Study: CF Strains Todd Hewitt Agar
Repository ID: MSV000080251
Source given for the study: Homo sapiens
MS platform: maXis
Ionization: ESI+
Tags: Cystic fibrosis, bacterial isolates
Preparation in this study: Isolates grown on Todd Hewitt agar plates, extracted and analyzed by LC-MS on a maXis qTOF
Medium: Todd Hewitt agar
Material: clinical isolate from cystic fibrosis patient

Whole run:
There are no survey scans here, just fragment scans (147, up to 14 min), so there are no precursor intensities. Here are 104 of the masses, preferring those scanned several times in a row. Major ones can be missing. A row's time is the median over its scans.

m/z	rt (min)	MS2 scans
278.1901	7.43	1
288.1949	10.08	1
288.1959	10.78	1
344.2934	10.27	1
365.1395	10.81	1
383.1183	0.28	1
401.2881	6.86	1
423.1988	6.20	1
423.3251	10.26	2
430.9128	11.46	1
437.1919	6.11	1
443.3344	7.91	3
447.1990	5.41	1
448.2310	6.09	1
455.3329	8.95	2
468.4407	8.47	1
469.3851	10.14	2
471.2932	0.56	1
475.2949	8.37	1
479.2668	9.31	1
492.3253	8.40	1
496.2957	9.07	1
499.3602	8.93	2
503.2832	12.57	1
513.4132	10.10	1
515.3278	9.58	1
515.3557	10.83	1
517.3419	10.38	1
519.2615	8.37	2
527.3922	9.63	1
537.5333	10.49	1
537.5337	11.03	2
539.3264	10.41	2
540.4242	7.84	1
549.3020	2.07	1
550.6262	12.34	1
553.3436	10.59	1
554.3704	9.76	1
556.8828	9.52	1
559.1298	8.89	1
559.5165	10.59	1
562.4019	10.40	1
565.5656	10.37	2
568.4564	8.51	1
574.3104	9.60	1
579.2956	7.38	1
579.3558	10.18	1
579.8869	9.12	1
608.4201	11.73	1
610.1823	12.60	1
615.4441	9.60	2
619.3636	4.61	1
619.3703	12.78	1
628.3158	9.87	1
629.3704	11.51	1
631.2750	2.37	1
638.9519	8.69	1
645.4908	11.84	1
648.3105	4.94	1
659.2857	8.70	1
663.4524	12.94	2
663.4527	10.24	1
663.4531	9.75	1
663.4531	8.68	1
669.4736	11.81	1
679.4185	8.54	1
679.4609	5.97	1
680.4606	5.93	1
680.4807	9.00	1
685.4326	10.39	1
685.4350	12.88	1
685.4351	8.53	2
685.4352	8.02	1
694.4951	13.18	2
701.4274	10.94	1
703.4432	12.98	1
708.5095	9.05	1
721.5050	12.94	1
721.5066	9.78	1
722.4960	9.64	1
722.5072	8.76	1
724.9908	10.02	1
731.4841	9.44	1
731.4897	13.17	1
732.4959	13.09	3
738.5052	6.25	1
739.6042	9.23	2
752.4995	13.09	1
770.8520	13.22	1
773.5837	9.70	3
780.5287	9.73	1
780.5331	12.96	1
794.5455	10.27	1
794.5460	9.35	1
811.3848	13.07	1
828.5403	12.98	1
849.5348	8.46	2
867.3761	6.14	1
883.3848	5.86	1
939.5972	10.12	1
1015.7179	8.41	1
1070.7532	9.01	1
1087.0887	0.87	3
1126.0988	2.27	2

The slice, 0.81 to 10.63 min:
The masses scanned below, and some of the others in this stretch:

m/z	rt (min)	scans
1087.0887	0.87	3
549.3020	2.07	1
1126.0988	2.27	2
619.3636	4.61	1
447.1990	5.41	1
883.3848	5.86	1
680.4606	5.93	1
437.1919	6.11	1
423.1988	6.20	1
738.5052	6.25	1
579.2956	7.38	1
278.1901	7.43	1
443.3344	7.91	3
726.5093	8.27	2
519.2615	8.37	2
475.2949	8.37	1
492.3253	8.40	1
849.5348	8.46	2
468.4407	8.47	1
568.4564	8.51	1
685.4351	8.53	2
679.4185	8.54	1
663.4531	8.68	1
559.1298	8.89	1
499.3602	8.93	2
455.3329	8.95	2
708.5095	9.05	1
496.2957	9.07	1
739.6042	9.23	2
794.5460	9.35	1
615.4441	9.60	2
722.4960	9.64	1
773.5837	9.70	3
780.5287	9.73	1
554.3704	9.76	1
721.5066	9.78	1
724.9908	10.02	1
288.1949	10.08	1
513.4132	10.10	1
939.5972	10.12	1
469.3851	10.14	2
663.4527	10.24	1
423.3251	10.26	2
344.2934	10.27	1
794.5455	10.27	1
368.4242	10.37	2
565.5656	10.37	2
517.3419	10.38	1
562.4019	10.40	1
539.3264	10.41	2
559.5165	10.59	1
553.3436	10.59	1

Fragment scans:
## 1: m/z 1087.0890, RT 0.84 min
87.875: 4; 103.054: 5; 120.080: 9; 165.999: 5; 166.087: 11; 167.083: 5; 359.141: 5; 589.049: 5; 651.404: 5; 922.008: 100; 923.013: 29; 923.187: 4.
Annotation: Small ions: 120.080 C8H10N+, 103.054 C8H7+.

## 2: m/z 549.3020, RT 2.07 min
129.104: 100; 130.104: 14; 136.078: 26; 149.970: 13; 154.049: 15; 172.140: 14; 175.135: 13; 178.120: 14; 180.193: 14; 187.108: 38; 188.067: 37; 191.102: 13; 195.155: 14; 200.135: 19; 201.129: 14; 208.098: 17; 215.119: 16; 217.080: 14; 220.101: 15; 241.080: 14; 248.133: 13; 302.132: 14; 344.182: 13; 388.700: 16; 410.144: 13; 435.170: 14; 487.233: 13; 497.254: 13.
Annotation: Unassigned.

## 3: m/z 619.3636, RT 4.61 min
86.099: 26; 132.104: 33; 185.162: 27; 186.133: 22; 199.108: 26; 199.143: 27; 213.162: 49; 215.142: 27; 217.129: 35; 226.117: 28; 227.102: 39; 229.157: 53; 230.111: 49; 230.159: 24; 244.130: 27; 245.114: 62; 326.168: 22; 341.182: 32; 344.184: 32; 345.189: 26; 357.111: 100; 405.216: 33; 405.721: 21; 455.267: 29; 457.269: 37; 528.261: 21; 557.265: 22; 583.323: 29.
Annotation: Unassigned.

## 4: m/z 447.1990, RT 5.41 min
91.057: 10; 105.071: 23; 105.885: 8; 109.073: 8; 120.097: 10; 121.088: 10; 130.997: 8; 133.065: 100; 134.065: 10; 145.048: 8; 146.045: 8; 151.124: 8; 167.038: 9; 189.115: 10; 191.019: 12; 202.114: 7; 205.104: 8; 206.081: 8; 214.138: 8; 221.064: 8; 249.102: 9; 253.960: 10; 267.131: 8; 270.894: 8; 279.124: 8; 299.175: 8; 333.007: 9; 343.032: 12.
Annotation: Best ion formula, uncertain: C24H31O8+. This scan alone may not settle the call.
Peaks: 279.124 C15H19O5+; 221.064 C8H13O7+; 191.019 C6H7O7+; 133.065 C9H9O+; 130.997 C4H3O5+; 105.071 C8H9+

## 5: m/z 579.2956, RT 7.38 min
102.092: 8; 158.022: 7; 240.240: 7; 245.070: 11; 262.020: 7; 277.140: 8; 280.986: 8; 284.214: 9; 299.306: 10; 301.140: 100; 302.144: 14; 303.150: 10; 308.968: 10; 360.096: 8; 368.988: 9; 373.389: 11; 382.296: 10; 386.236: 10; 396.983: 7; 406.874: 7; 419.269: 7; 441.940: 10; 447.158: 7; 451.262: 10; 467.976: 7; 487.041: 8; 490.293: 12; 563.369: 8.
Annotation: Best ion formula, uncertain: C32H44NaO8+. This scan alone may not settle the call.
Peaks: 277.140 C14H22NaO4+

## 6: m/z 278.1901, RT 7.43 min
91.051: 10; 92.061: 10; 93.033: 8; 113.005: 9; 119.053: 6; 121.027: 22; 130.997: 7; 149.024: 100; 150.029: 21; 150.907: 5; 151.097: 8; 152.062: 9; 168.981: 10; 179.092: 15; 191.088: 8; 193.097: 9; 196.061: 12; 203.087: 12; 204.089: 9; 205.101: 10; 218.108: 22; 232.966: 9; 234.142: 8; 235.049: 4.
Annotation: Formula candidates: C20H24N+ 0.60. The first would be C20H23N as [M+H]+.

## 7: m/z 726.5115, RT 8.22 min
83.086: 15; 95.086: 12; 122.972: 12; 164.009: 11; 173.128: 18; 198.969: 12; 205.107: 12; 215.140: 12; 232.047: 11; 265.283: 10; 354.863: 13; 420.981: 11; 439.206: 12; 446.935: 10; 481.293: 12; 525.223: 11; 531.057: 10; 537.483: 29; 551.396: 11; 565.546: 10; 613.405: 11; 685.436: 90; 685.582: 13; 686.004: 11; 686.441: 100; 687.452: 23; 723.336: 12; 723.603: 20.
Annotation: Small ions: 95.086 C7H11+, 83.086 C6H11+.

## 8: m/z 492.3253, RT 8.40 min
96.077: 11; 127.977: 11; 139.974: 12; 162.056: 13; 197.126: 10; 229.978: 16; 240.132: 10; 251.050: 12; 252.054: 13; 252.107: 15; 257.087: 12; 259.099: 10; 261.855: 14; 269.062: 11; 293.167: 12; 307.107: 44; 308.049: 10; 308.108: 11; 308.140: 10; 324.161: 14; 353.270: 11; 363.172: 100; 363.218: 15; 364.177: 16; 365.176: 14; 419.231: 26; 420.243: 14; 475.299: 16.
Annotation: Best ion formula, uncertain: C28H47NO4P+. This ion alone may not settle the call.
Peaks: 475.299 C28H44O4P+ (NH3 lost); 419.231 C24H36O4P+ (C4H11N lost); 363.172 C20H28O4P+; 308.140 C16H23NO3P+; 307.107 C16H20O4P+

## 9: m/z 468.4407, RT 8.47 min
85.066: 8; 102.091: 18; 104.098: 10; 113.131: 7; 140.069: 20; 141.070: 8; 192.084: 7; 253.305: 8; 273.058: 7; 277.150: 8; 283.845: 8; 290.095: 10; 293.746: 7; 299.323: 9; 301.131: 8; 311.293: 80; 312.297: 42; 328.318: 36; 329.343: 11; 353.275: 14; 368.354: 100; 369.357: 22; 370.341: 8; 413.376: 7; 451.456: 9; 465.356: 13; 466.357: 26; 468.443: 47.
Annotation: Best ion formula, uncertain: C29H58NO3+.
Peaks: 468.443 C29H58NO3+ precursor; 368.354 C23H46NO2+; 328.318 C20H42NO2+; 311.293 C20H39O2+; 140.069 C7H10NO2+; 113.131 C8H17+; 102.091 C5H12NO+; 85.066 C5H9O+

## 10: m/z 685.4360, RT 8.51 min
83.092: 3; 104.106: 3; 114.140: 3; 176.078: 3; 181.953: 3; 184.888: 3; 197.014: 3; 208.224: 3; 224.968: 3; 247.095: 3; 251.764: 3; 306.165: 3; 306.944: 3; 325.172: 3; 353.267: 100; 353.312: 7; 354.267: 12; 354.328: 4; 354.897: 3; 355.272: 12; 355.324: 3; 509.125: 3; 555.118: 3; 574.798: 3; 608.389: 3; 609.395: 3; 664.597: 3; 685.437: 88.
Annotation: Best ion formula, uncertain: C42H63NaO4P+. This ion alone may not settle the call.

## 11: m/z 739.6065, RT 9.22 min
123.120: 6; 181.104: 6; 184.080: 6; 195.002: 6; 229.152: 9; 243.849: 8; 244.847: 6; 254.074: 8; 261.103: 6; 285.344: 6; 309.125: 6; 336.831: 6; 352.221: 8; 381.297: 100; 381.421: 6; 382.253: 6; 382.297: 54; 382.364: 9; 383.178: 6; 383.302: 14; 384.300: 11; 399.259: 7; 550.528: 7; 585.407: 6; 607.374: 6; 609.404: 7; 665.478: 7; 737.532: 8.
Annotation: Ion formula C42H84NaO8+; adduct and structure open. This scan alone may not settle the call.

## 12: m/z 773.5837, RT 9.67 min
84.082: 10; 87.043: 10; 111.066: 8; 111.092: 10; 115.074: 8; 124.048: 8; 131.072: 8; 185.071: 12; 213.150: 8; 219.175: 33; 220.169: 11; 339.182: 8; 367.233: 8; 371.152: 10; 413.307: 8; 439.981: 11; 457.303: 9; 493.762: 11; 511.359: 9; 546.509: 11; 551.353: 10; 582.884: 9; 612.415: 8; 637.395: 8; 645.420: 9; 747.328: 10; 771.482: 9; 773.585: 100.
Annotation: Small ions: 111.092 C6H11N2+, 87.043 C4H7O2+.

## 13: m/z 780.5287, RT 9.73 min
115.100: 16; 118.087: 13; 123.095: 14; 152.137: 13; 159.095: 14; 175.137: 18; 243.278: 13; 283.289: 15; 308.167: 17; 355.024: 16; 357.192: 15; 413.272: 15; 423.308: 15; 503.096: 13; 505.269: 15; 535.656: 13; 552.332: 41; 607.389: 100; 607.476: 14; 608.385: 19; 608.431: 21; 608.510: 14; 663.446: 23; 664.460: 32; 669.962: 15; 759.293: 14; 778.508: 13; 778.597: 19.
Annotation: Small ions: 118.087 C5H12NO2+.

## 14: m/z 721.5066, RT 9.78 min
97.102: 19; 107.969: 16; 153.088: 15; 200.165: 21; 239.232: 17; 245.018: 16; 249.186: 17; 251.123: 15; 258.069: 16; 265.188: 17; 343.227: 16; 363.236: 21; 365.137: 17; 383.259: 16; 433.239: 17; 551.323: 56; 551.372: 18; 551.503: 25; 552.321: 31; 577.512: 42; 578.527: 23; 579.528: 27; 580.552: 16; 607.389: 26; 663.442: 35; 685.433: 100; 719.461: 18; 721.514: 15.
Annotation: Small ions: 97.102 C7H13+.

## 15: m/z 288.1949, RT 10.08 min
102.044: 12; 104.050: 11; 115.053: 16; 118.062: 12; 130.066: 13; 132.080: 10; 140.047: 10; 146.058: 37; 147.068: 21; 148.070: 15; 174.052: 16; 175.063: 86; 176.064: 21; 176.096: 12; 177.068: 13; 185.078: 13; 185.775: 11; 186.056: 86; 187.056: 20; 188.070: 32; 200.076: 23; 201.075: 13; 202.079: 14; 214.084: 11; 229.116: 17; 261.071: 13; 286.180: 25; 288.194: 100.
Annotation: Ion formula C18H26NO2+; adduct and structure open.

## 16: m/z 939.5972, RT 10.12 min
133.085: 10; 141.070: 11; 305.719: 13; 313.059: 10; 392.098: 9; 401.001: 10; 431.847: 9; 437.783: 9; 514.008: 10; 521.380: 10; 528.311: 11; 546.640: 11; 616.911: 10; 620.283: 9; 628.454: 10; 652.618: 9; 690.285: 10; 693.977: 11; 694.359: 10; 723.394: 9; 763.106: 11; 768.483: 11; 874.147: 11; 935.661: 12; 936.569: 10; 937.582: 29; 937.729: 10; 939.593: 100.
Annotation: Best ion formula, uncertain: C56H84NaO10+. This ion alone may not settle the call.

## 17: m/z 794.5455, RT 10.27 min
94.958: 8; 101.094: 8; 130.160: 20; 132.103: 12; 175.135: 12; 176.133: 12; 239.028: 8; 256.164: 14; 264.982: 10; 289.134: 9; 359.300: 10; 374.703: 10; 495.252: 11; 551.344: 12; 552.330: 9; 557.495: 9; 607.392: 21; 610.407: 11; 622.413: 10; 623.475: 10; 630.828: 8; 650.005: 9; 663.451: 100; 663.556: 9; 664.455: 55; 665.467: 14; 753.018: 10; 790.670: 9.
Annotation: Small ions: 132.103 C6H14NO2+, 130.160 C8H20N+.

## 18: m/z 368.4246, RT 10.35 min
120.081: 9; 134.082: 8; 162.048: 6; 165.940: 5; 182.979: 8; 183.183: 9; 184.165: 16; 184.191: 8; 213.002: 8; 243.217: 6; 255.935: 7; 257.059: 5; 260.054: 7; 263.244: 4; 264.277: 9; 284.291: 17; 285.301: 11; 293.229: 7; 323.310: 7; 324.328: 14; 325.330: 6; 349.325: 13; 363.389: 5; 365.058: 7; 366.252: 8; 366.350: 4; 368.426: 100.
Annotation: Best ion formula, uncertain: C25H54N+.

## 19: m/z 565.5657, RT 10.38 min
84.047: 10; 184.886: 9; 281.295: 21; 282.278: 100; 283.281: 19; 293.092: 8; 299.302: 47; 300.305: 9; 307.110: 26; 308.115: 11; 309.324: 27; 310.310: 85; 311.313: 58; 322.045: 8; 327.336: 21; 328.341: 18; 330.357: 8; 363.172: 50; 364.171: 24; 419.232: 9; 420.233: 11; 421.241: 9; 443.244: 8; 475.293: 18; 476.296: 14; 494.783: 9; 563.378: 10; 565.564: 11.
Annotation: Best ion formula, uncertain: C36H73N2O2+.

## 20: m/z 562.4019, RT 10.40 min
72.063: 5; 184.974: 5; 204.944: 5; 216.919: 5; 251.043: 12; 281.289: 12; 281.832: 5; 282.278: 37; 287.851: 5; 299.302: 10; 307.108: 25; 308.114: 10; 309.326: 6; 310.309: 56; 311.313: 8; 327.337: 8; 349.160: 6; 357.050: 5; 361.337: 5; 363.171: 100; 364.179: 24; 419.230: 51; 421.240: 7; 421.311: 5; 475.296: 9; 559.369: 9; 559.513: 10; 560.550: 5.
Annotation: Best ion formula, uncertain: C33H57NO4P+.
Peaks: 475.296 C28H44O4P+ (C5H13N lost); 419.230 C24H36O4P+; 363.171 C20H28O4P+; 310.309 C20H40NO+; 307.108 C16H20O4P+; 282.278 C18H36NO+

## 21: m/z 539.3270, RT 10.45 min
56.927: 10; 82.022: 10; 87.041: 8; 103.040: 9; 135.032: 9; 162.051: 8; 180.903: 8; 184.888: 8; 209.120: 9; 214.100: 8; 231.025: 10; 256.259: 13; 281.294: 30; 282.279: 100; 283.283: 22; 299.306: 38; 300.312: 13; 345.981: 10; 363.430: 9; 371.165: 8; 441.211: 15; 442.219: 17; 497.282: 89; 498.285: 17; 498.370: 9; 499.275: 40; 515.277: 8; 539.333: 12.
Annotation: Best ion formula, uncertain: C31H49NaO4P+. This ion alone may not settle the call. Some main peaks are unassigned, so the spectrum may be mixed.

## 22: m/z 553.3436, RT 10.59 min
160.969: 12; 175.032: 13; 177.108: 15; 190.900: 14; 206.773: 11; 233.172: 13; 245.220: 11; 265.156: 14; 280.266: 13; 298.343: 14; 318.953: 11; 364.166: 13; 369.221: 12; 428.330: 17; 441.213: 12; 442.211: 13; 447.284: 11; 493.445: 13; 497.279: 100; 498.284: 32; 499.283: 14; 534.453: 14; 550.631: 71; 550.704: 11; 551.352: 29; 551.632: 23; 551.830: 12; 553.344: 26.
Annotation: Losses from the precursor: C4H8 to 497.279.

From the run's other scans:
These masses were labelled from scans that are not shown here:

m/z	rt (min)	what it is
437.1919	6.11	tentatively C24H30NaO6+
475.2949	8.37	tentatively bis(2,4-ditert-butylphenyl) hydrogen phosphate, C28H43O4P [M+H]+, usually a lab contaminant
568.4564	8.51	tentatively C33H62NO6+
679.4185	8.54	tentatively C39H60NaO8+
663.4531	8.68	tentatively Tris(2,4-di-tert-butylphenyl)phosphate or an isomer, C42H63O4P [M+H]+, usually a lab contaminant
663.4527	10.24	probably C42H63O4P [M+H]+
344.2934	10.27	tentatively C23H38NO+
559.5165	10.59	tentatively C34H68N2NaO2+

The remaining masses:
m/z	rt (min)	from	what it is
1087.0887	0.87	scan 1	unassigned
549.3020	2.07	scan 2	unassigned
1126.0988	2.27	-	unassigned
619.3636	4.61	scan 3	unassigned
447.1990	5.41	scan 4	tentatively C24H31O8+
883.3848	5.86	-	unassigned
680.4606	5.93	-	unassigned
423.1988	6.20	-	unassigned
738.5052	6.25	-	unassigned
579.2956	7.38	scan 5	tentatively C32H44NaO8+
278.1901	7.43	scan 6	unassigned
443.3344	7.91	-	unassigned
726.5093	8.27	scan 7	unassigned
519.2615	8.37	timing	probably [M+2Na-H]+ of the molecule that gives 475.2949 (C28H43O4P), usually a lab contaminant
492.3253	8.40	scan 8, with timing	probably [M+NH4]+ of the molecule that gives 475.2949 (C28H43O4P), usually a lab contaminant
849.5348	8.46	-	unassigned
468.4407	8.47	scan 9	tentatively C29H58NO3+
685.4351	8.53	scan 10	tentatively C42H63NaO4P+
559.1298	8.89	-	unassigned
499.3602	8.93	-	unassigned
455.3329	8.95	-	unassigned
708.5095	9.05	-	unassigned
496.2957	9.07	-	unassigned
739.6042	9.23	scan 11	probably C42H84NaO8+
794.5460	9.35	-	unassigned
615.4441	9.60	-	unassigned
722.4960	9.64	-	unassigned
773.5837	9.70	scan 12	unassigned
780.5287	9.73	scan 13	unassigned
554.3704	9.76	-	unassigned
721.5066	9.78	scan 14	unassigned
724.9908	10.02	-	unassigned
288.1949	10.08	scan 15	probably C18H26NO2+
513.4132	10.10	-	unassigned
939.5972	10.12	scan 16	tentatively C56H84NaO10+
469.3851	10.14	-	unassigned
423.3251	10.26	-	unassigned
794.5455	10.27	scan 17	unassigned
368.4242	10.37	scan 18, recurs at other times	tentatively C25H54N+ (perhaps background, or a peak's tail)
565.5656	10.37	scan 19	tentatively C36H73N2O2+
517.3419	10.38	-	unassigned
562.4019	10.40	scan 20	tentatively C33H57NO4P+
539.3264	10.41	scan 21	tentatively C31H49NaO4P+ (the spectrum may be mixed)
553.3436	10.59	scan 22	unassigned

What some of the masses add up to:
- At 8.37 min, 3 masses probably come from one molecule, tentatively bis(2,4-ditert-butylphenyl) hydrogen phosphate (C28H43O4P), usually a lab contaminant: 475.2949 [M+H]+, 492.3253 [M+NH4]+ and 519.2615 [M+2Na-H]+.